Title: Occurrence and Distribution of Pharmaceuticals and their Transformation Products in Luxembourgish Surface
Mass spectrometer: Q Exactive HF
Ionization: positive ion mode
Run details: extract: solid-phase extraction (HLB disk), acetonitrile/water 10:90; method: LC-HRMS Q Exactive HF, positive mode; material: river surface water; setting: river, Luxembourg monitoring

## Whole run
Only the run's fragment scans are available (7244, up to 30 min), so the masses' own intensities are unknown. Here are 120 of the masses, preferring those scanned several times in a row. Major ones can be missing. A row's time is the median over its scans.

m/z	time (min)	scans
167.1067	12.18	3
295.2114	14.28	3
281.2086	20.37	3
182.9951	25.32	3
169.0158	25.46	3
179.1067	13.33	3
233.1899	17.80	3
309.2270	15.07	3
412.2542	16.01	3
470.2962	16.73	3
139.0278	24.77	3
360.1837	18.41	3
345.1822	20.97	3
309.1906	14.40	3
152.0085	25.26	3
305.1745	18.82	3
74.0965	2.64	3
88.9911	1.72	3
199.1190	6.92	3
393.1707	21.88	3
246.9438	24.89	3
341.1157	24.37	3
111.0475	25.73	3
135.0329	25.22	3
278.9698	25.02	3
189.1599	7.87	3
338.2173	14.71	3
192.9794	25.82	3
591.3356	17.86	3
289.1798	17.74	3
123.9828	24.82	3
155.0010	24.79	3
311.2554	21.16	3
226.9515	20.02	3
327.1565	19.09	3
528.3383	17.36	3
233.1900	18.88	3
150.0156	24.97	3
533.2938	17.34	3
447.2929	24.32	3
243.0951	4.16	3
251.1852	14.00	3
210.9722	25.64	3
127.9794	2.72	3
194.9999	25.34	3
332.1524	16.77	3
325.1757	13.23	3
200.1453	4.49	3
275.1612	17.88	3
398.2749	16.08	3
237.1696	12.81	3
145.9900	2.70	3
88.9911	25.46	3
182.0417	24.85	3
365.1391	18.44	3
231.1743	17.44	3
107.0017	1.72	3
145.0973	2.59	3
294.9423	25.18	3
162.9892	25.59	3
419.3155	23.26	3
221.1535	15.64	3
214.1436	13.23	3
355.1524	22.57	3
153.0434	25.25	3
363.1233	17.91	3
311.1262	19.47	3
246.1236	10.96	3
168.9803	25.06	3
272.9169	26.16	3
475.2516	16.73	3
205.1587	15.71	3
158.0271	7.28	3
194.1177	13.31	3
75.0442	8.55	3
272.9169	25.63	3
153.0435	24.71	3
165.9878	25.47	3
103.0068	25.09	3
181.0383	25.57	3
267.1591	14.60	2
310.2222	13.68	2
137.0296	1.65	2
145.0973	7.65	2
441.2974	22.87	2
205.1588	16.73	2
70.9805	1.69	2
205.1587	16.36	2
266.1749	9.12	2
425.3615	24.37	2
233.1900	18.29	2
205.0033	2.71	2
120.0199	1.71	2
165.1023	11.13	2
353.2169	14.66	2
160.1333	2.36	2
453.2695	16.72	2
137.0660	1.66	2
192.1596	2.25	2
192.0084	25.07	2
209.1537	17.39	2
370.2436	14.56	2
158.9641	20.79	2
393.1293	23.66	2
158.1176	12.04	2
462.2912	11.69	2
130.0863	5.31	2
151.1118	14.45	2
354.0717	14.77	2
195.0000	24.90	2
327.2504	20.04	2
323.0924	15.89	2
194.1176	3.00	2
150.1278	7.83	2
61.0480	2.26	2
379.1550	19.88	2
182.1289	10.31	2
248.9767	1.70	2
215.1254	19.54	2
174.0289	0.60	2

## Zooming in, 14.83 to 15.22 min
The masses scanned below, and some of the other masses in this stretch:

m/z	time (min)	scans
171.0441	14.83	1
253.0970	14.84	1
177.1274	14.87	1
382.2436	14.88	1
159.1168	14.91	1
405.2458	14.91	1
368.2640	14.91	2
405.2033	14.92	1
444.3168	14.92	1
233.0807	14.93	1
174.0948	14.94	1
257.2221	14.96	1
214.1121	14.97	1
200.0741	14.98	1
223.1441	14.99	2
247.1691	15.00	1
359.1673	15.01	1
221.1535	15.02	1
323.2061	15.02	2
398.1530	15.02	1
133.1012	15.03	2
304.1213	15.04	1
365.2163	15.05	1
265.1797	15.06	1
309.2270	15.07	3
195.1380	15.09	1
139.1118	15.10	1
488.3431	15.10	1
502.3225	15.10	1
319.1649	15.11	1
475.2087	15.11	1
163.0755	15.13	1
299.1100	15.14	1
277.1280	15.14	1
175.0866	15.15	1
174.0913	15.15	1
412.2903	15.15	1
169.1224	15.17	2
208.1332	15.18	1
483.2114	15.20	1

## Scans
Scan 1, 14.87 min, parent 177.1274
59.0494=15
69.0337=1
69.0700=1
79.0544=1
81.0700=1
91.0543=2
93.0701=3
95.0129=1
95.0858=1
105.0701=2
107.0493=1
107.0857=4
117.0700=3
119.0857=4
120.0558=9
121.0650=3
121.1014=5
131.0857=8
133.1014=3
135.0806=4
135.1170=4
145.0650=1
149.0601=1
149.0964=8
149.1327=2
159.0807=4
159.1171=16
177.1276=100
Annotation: Ion formula C12H17O+; adduct and structure open. Estimated probability 1.00.
Assigned peaks:
m/z 177.1276 precursor
m/z 159.1171 C12H15+ loss of H2O
m/z 149.1327 C11H17+ loss of CO
m/z 149.0964 C10H13O+ loss of C2H4
m/z 135.1170 C10H15+ loss of C2H2O
m/z 135.0806 C9H11O+ loss of C3H6
m/z 133.1014 C10H13+ loss of C2H4O
m/z 131.0857 C10H11+ loss of C2H6O
m/z 121.1014 C9H13+ loss of C3H4O
m/z 121.0650 C8H9O+ loss of C4H8
m/z 119.0857 C9H11+ loss of C3H6O
m/z 117.0700 C9H9+ loss of C3H8O
m/z 107.0857 C8H11+ loss of C4H6O
m/z 107.0493 C7H7O+ loss of C5H10
m/z 105.0701 C8H9+ loss of C4H8O
m/z 95.0858 C7H11+ loss of C5H6O
m/z 93.0701 C7H9+ loss of C5H8O
m/z 91.0543 C7H7+ loss of C5H10O
m/z 81.0700 C6H9+ loss of C6H8O
m/z 79.0544 C6H7+ loss of C6H10O
m/z 69.0700 C5H9+
m/z 69.0337 C4H5O+
m/z 59.0494 C3H7O+

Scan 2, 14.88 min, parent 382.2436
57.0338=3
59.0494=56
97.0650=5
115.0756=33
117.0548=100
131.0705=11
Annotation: Likely formula C17H32O8 ([M+NH4]+, ion C17H36NO8+). Estimated probability 0.93.
Assigned peaks:
m/z 131.0705 C6H11O3+
m/z 117.0548 C5H9O3+
m/z 115.0756 C6H11O2+
m/z 97.0650 C6H9O+
m/z 59.0494 C3H7O+

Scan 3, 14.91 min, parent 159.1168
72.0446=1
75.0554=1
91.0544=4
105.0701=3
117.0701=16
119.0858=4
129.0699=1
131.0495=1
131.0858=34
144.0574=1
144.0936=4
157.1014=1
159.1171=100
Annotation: Ion formula C12H15+; adduct and structure open. Estimated probability 1.00.
Assigned peaks:
m/z 159.1171 precursor
m/z 144.0936 C11H12+•
m/z 131.0858 C10H11+ loss of C2H4
m/z 119.0858 C9H11+ loss of C3H4
m/z 117.0701 C9H9+ loss of C3H6
m/z 105.0701 C8H9+ loss of C4H6
m/z 91.0544 C7H7+ loss of C5H8

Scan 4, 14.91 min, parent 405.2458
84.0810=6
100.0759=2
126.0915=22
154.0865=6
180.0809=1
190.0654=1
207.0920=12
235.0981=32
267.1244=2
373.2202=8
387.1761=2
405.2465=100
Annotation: Neutral losses: CH4O to 373.2202. Fragments with one fitting formula: 154.0865 C8H12NO2+, 126.0915 C7H12NO+, 100.0759 C5H10NO+, 84.0810 C5H10N+. Often a marker: 84.0810 (lysine or pipecolate immonium); isomers are possible. No formula scored well. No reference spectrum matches.

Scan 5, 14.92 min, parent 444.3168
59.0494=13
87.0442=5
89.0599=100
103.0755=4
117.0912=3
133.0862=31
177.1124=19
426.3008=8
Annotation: Likely formula C20H42O9 ([M+NH4]+, ion C20H46NO9+). Estimated probability 0.99. Likely class: Organooxygen compounds.
Assigned peaks:
m/z 177.1124 C8H17O4+
m/z 133.0862 C6H13O3+
m/z 89.0599 C4H9O2+
m/z 87.0442 C4H7O2+
m/z 59.0494 C3H7O+
Possible structures for C20H42O9 [M+NH4]+ (probability):
0.12 CC(O)COC(C)COC(C)COC(C)COCCOCCOCCOCCO (in silico)
0.09 CC(CO)OCC(C)OCC(C)OCC(C)OCCOCCOCCOCCO (in silico)
0.79 other

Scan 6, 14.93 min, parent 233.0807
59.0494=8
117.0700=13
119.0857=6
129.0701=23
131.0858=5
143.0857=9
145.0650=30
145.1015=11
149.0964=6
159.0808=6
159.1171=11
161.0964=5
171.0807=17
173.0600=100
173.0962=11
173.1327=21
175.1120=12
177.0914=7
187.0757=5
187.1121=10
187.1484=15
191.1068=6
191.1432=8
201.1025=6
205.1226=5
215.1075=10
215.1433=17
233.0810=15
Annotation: Ion formula C13H13O4+; adduct and structure open. Estimated probability 0.96.
Assigned peaks:
m/z 233.0810 precursor
m/z 187.0757 C12H11O2+ loss of CH2O2
m/z 177.0914 C11H13O2+ loss of C2O2
m/z 173.0600 C11H9O2+ loss of C2H4O2
m/z 171.0807 C12H11O+ loss of CH2O3
m/z 161.0964 C11H13O+ loss of C2O3
m/z 159.0808 C11H11O+ loss of C2H2O3
m/z 149.0964 C10H13O+ loss of C3O3
m/z 145.1015 C11H13+ loss of C2O4
m/z 145.0650 C10H9O+ loss of C3H4O3
m/z 143.0857 C11H11+ loss of C2H2O4
m/z 131.0858 C10H11+
m/z 129.0701 C10H9+
m/z 119.0857 C9H11+
m/z 117.0700 C9H9+
m/z 59.0494 C3H7O+

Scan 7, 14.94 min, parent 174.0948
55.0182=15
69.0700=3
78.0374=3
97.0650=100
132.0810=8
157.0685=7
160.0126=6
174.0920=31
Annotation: Ion formula C8H16NOS+; adduct and structure open. Estimated probability 1.00.
Assigned peaks:
m/z 157.0685 C8H13OS+ loss of NH3
m/z 97.0650 C6H9O+ loss of C2H7NS
m/z 55.0182 C3H3O+

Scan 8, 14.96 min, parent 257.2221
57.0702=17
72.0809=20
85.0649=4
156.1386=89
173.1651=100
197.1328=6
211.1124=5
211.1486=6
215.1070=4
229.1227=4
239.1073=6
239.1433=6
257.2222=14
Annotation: Likely formula C14H28N2O2 ([M+H]+, ion C14H29N2O2+). Estimated probability 0.93.
Assigned peaks:
m/z 257.2222 precursor
m/z 173.1651 C9H21N2O+ loss of C5H8O
m/z 156.1386 C9H18NO+
m/z 85.0649 C5H9O+
m/z 72.0809 C4H10N+
m/z 57.0702 C4H9+
Possible structures for C14H28N2O2 [M+H]+ (probability):
0.10 3-methyl-N-[4-(3-methylbutanoylamino)butyl]butanamide, CC(C)CC(=O)NCCCCNC(=O)CC(C)C
0.90 other

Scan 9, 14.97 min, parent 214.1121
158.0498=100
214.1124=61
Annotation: Likely formula C8H15N5S ([M+H]+, ion C8H16N5S+). Estimated probability 0.91.
Possible structures for C8H15N5S [M+H]+ (probability):
0.16 Simetryn, CCNc1nc(NCC)nc(SC)n1
0.15 CSc1nc(N)nc(NC(C)(C)C)n1
0.69 other

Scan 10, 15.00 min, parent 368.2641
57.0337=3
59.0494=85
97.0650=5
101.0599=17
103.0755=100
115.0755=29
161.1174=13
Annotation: Likely formula C17H34O7 ([M+NH4]+, ion C17H38NO7+). Estimated probability 0.97.
Assigned peaks:
m/z 161.1174 C8H17O3+
m/z 115.0755 C6H11O2+
m/z 103.0755 C5H11O2+
m/z 101.0599 C5H9O2+
m/z 97.0650 C6H9O+
m/z 59.0494 C3H7O+

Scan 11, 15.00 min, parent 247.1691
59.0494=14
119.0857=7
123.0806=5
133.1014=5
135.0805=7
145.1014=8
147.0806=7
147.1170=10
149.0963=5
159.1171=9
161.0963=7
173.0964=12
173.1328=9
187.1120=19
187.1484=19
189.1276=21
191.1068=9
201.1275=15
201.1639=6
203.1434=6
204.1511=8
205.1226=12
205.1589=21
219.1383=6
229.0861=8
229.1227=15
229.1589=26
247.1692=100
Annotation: Ion formula C16H23O2+; adduct and structure open. Estimated probability 1.00.
Assigned peaks:
m/z 247.1692 precursor
m/z 229.1589 C16H21O+ loss of H2O
m/z 219.1383 C14H19O2+ loss of C2H4
m/z 205.1589 C14H21O+ loss of C2H2O
m/z 205.1226 C13H17O2+ loss of C3H6
m/z 204.1511 C14H20O+•
m/z 203.1434 C14H19O+ loss of C2H4O
m/z 201.1639 C15H21+ loss of CH2O2
m/z 201.1275 C14H17O+ loss of C2H6O
m/z 191.1068 C12H15O2+ loss of C4H8
m/z 189.1276 C13H17O+ loss of C3H6O
m/z 187.1484 C14H19+ loss of C2H4O2
m/z 187.1120 C13H15O+ loss of C3H8O
m/z 173.1328 C13H17+ loss of C3H6O2
m/z 173.0964 C12H13O+ loss of C4H10O
m/z 161.0963 C11H13O+ loss of C5H10O
m/z 159.1171 C12H15+ loss of C4H8O2
m/z 149.0963 C10H13O+ loss of C6H10O
m/z 147.1170 C11H15+
m/z 147.0806 C10H11O+
m/z 145.1014 C11H13+
m/z 135.0805 C9H11O+
m/z 133.1014 C10H13+
m/z 123.0806 C8H11O+
m/z 119.0857 C9H11+
m/z 59.0494 C3H7O+

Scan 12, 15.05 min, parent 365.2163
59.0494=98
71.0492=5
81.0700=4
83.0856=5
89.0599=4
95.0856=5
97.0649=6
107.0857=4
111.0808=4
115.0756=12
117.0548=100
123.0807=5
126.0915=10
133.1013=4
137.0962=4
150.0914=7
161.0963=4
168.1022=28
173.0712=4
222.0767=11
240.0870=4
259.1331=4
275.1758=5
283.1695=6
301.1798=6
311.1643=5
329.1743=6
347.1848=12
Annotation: Fragments with one fitting formula: 150.0914 C9H12NO+, 126.0915 C7H12NO+, 117.0548 C5H9O3+, 115.0756 C6H11O2+, 97.0649 C6H9O+, 59.0494 C3H7O+. Formula candidates: C17H33O8+ 0.12. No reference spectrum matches.

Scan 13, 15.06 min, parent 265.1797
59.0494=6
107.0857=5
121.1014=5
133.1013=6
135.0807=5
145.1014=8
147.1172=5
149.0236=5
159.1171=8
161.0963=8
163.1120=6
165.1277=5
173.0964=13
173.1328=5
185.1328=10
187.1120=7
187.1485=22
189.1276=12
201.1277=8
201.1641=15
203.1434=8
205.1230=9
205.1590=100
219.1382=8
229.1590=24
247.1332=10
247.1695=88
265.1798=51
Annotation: Ion formula C16H25O3+; adduct and structure open. Estimated probability 0.99.
Assigned peaks:
m/z 265.1798 precursor
m/z 247.1695 C16H23O2+ loss of H2O
m/z 229.1590 C16H21O+ loss of 2 H2O
m/z 219.1382 C14H19O2+ loss of C2H6O
m/z 205.1590 C14H21O+ loss of C2H4O2
m/z 205.1230 C13H17O2+ loss of C3H8O
m/z 203.1434 C14H19O+ loss of C2H6O2
m/z 201.1641 C15H21+ loss of CH2O2 + H2O
m/z 201.1277 C14H17O+
m/z 189.1276 C13H17O+ loss of C3H8O2
m/z 187.1485 C14H19+ loss of C2H6O3
m/z 187.1120 C13H15O+
m/z 185.1328 C14H17+
m/z 173.1328 C13H17+ loss of C3H8O3
m/z 165.1277 C11H17O+
m/z 163.1120 C11H15O+
m/z 161.0963 C11H13O+
m/z 159.1171 C12H15+
m/z 147.1172 C11H15+
m/z 145.1014 C11H13+
m/z 135.0807 C9H11O+
m/z 133.1013 C10H13+
m/z 121.1014 C9H13+
m/z 107.0857 C8H11+
m/z 59.0494 C3H7O+

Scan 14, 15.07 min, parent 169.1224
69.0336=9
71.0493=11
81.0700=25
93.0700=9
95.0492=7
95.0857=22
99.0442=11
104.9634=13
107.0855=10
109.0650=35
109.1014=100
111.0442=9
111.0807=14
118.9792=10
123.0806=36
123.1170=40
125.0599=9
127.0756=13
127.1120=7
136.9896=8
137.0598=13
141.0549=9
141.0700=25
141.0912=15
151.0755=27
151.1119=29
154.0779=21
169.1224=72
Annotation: Likely formula C10H16O2 ([M+H]+, ion C10H17O2+). Estimated probability 0.92.
Assigned peaks:
m/z 169.1224 precursor
m/z 151.1119 C10H15O+ loss of H2O
m/z 141.0912 C8H13O2+ loss of C2H4
m/z 127.1120 C8H15O+ loss of C2H2O
m/z 127.0756 C7H11O2+ loss of C3H6
m/z 125.0599 C7H9O2+ loss of C3H8
m/z 123.1170 C9H15+ loss of CH2O2
m/z 123.0806 C8H11O+ loss of C2H6O
m/z 111.0807 C7H11O+ loss of C3H6O
m/z 111.0442 C6H7O2+ loss of C4H10
m/z 109.1014 C8H13+ loss of C2H4O2
m/z 109.0650 C7H9O+ loss of C3H8O
m/z 107.0855 C8H11+ loss of C2H6O2
m/z 99.0442 C5H7O2+ loss of C5H10
m/z 95.0857 C7H11+ loss of C3H6O2
m/z 95.0492 C6H7O+ loss of C4H10O
m/z 93.0700 C7H9+ loss of C3H8O2
m/z 81.0700 C6H9+ loss of C4H8O2
m/z 71.0493 C4H7O+ loss of C6H10O
m/z 69.0336 C4H5O+
Possible structures for C10H16O2 [M+H]+ (probability):
0.08 Geranic acid, CC(C)=CCCC(C)=CC(=O)O
0.08 jasmolactone, CC=CCCC1CCCC(=O)O1
0.05 UNII-X12NB2ST6R, CCC=CCCC1CCC(=O)O1
0.05 1,2-campholide, CC12CCC(CC(=O)O1)C2(C)C
0.74 other

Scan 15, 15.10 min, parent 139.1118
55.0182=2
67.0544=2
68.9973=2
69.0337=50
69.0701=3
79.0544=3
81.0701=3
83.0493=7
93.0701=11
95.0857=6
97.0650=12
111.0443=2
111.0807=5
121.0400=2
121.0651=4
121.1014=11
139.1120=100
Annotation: [M+H]+, C9H14O, CC1=CC(=O)CC(C)(C)C1, Isophorone [level 2]. (Organooxygen compounds).
Assigned peaks:
m/z 139.1120 precursor
m/z 121.1014 C9H13+ loss of H2O
m/z 111.0807 C7H11O+ loss of C2H4
m/z 97.0650 C6H9O+ loss of C3H6
m/z 95.0857 C7H11+ loss of C2H4O
m/z 93.0701 C7H9+ loss of C2H6O
m/z 83.0493 C5H7O+ loss of C4H8
m/z 81.0701 C6H9+ loss of C3H6O
m/z 79.0544 C6H7+ loss of C3H8O
m/z 69.0337 C4H5O+ loss of C5H10

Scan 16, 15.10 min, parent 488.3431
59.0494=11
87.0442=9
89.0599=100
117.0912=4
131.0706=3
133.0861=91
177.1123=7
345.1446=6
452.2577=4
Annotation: Likely formula C22H46O10 ([M+NH4]+, ion C22H50NO10+). Estimated probability 0.95. Likely class: Organooxygen compounds.
Assigned peaks:
m/z 177.1123 C8H17O4+
m/z 133.0861 C6H13O3+
m/z 117.0912 C6H13O2+
m/z 89.0599 C4H9O2+
m/z 87.0442 C4H7O2+
m/z 59.0494 C3H7O+
Possible structures for C22H46O10 [M+NH4]+ (probability):
0.28 CCCOCCOCCOCCOCCOCCOCCOCCOCCOCCOC
0.11 COCCOCCOCCOCCOCCOCCOCCOCCOCCOC(C)C
0.61 other

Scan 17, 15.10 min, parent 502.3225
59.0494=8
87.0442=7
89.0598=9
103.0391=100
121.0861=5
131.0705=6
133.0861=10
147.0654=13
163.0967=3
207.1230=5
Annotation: Likely formula C22H44O11 ([M+NH4]+, ion C22H48NO11+). Estimated probability 0.99.
Assigned peaks:
m/z 207.1230 C9H19O5+
m/z 147.0654 C6H11O4+
m/z 133.0861 C6H13O3+
m/z 131.0705 C6H11O3+
m/z 121.0861 C5H13O3+
m/z 103.0391 C4H7O3+
m/z 89.0598 C4H9O2+
m/z 87.0442 C4H7O2+
m/z 59.0494 C3H7O+
Possible structures for C22H44O11 [M+NH4]+ (probability):
0.34 CC(C)(C)OC(=O)COCCOCCOCCOCCOCCOCCOCCOCCO
0.06 COCCOCCOCCOCCOCCOCCOCCOCCOCC(=O)OC(C)C (in silico)
0.60 other

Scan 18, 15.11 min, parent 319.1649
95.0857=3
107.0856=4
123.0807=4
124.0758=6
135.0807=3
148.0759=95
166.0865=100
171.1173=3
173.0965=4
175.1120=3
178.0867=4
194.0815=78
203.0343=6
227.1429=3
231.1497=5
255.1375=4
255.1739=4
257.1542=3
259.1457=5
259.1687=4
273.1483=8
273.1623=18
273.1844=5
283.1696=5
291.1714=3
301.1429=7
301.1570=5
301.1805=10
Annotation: Likely formula C17H22N2O4 ([M+H]+, ion C17H23N2O4+). Estimated probability 0.92.
Assigned peaks:
m/z 231.1497 C14H19N2O+ loss of C3H4O3
m/z 203.0343 C11H7O4+
m/z 194.0815 C10H12NO3+
m/z 178.0867 C10H12NO2+
m/z 166.0865 C9H12NO2+
m/z 148.0759 C9H10NO+
m/z 124.0758 C7H10NO+
m/z 107.0856 C8H11+

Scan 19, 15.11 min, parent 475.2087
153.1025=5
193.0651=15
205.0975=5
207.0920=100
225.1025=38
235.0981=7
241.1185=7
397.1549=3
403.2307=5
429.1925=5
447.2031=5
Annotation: Ion formula probably C25H27N6O4+. Estimated probability 0.51.
Assigned peaks:
m/z 241.1185 C11H17N2O4+
m/z 235.0981 C14H11N4+
m/z 225.1025 C14H13N2O+
m/z 207.0920 C14H11N2+
m/z 205.0975 C11H13N2O2+
m/z 193.0651 C14H9O+
m/z 153.1025 C8H13N2O+

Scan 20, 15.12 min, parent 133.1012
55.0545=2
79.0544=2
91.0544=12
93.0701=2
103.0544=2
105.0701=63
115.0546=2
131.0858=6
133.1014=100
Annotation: Ion formula C10H13+; adduct and structure open. Estimated probability 1.00.
Assigned peaks:
m/z 133.1014 precursor
m/z 105.0701 C8H9+ loss of C2H4
m/z 91.0544 C7H7+ loss of C3H6

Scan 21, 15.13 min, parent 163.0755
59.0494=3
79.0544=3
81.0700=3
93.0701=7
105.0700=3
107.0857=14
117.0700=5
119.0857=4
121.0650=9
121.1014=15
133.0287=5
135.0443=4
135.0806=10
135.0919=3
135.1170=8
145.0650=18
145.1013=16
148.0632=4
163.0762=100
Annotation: Ion formula C10H11O2+; adduct and structure open. Estimated probability 1.00.
Assigned peaks:
m/z 163.0762 precursor
m/z 145.0650 C10H9O+ loss of H2O
m/z 135.0806 C9H11O+ loss of CO
m/z 135.0443 C8H7O2+ loss of C2H4
m/z 133.0287 C8H5O2+ loss of C2H6
m/z 121.0650 C8H9O+ loss of C2H2O
m/z 119.0857 C9H11+ loss of CO2
m/z 117.0700 C9H9+ loss of CH2O2
m/z 107.0857 C8H11+ loss of C2O2
m/z 105.0700 C8H9+ loss of C2H2O2
m/z 93.0701 C7H9+ loss of C3H2O2
m/z 81.0700 C6H9+ loss of C4H2O2
m/z 79.0544 C6H7+ loss of C4H4O2
m/z 59.0494 C3H7O+

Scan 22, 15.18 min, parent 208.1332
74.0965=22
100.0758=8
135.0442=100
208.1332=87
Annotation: Ion formula C12H18NO2+; adduct and structure open. Estimated probability 1.00.
Assigned peaks:
m/z 208.1332 precursor
m/z 135.0442 C8H7O2+ loss of C4H11N
m/z 100.0758 C5H10NO+
m/z 74.0965 C4H12N+

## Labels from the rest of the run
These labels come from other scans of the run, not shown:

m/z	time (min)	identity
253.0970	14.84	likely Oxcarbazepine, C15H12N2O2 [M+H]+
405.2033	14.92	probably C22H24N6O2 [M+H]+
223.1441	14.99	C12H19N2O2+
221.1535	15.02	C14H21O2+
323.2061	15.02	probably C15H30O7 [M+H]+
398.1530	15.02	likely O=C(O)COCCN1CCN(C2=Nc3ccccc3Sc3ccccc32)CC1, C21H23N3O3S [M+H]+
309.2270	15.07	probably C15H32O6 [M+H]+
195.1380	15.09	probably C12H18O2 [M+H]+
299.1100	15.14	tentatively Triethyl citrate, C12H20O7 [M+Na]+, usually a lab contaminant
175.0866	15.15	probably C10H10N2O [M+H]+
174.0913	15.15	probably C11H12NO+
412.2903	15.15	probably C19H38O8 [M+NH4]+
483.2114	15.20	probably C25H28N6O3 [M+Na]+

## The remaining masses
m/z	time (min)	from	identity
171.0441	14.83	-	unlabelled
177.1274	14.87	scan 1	C12H17O+
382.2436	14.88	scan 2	probably C17H32O8 [M+NH4]+
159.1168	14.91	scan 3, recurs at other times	C12H15+ (perhaps background, or a peak's tail)
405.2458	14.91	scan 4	unlabelled
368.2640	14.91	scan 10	probably C17H34O7 [M+NH4]+
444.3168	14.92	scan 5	probably C20H42O9 [M+NH4]+
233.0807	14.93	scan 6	C13H13O4+
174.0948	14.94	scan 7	C8H16NOS+
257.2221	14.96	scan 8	probably C14H28N2O2 [M+H]+
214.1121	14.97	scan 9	probably C8H15N5S [M+H]+
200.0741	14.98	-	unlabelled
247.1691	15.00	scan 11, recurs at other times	C16H23O2+ (perhaps background, or a peak's tail)
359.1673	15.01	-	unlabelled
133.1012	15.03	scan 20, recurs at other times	C10H13+ (perhaps background, or a peak's tail)
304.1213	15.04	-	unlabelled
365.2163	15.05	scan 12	unlabelled
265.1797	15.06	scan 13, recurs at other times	C16H25O3+ (perhaps background, or a peak's tail)
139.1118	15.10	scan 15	putatively Isophorone, C9H14O [M+H]+
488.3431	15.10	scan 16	probably C22H46O10 [M+NH4]+
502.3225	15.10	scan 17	probably C22H44O11 [M+NH4]+
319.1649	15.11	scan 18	probably C17H22N2O4 [M+H]+
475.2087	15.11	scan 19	tentatively C25H27N6O4+
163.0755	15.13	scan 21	C10H11O2+
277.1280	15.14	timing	probably [M+H]+ of the molecule that gives 299.1100 (tentatively Triethyl citrate), usually a lab contaminant
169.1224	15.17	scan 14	probably C10H16O2 [M+H]+
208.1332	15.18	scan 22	C12H18NO2+

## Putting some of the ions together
- At 15.14 min, 2 masses probably come from one molecule, tentatively Triethyl citrate (C12H20O7), usually a lab contaminant: 299.1100 [M+Na]+ and 277.1280 [M+H]+.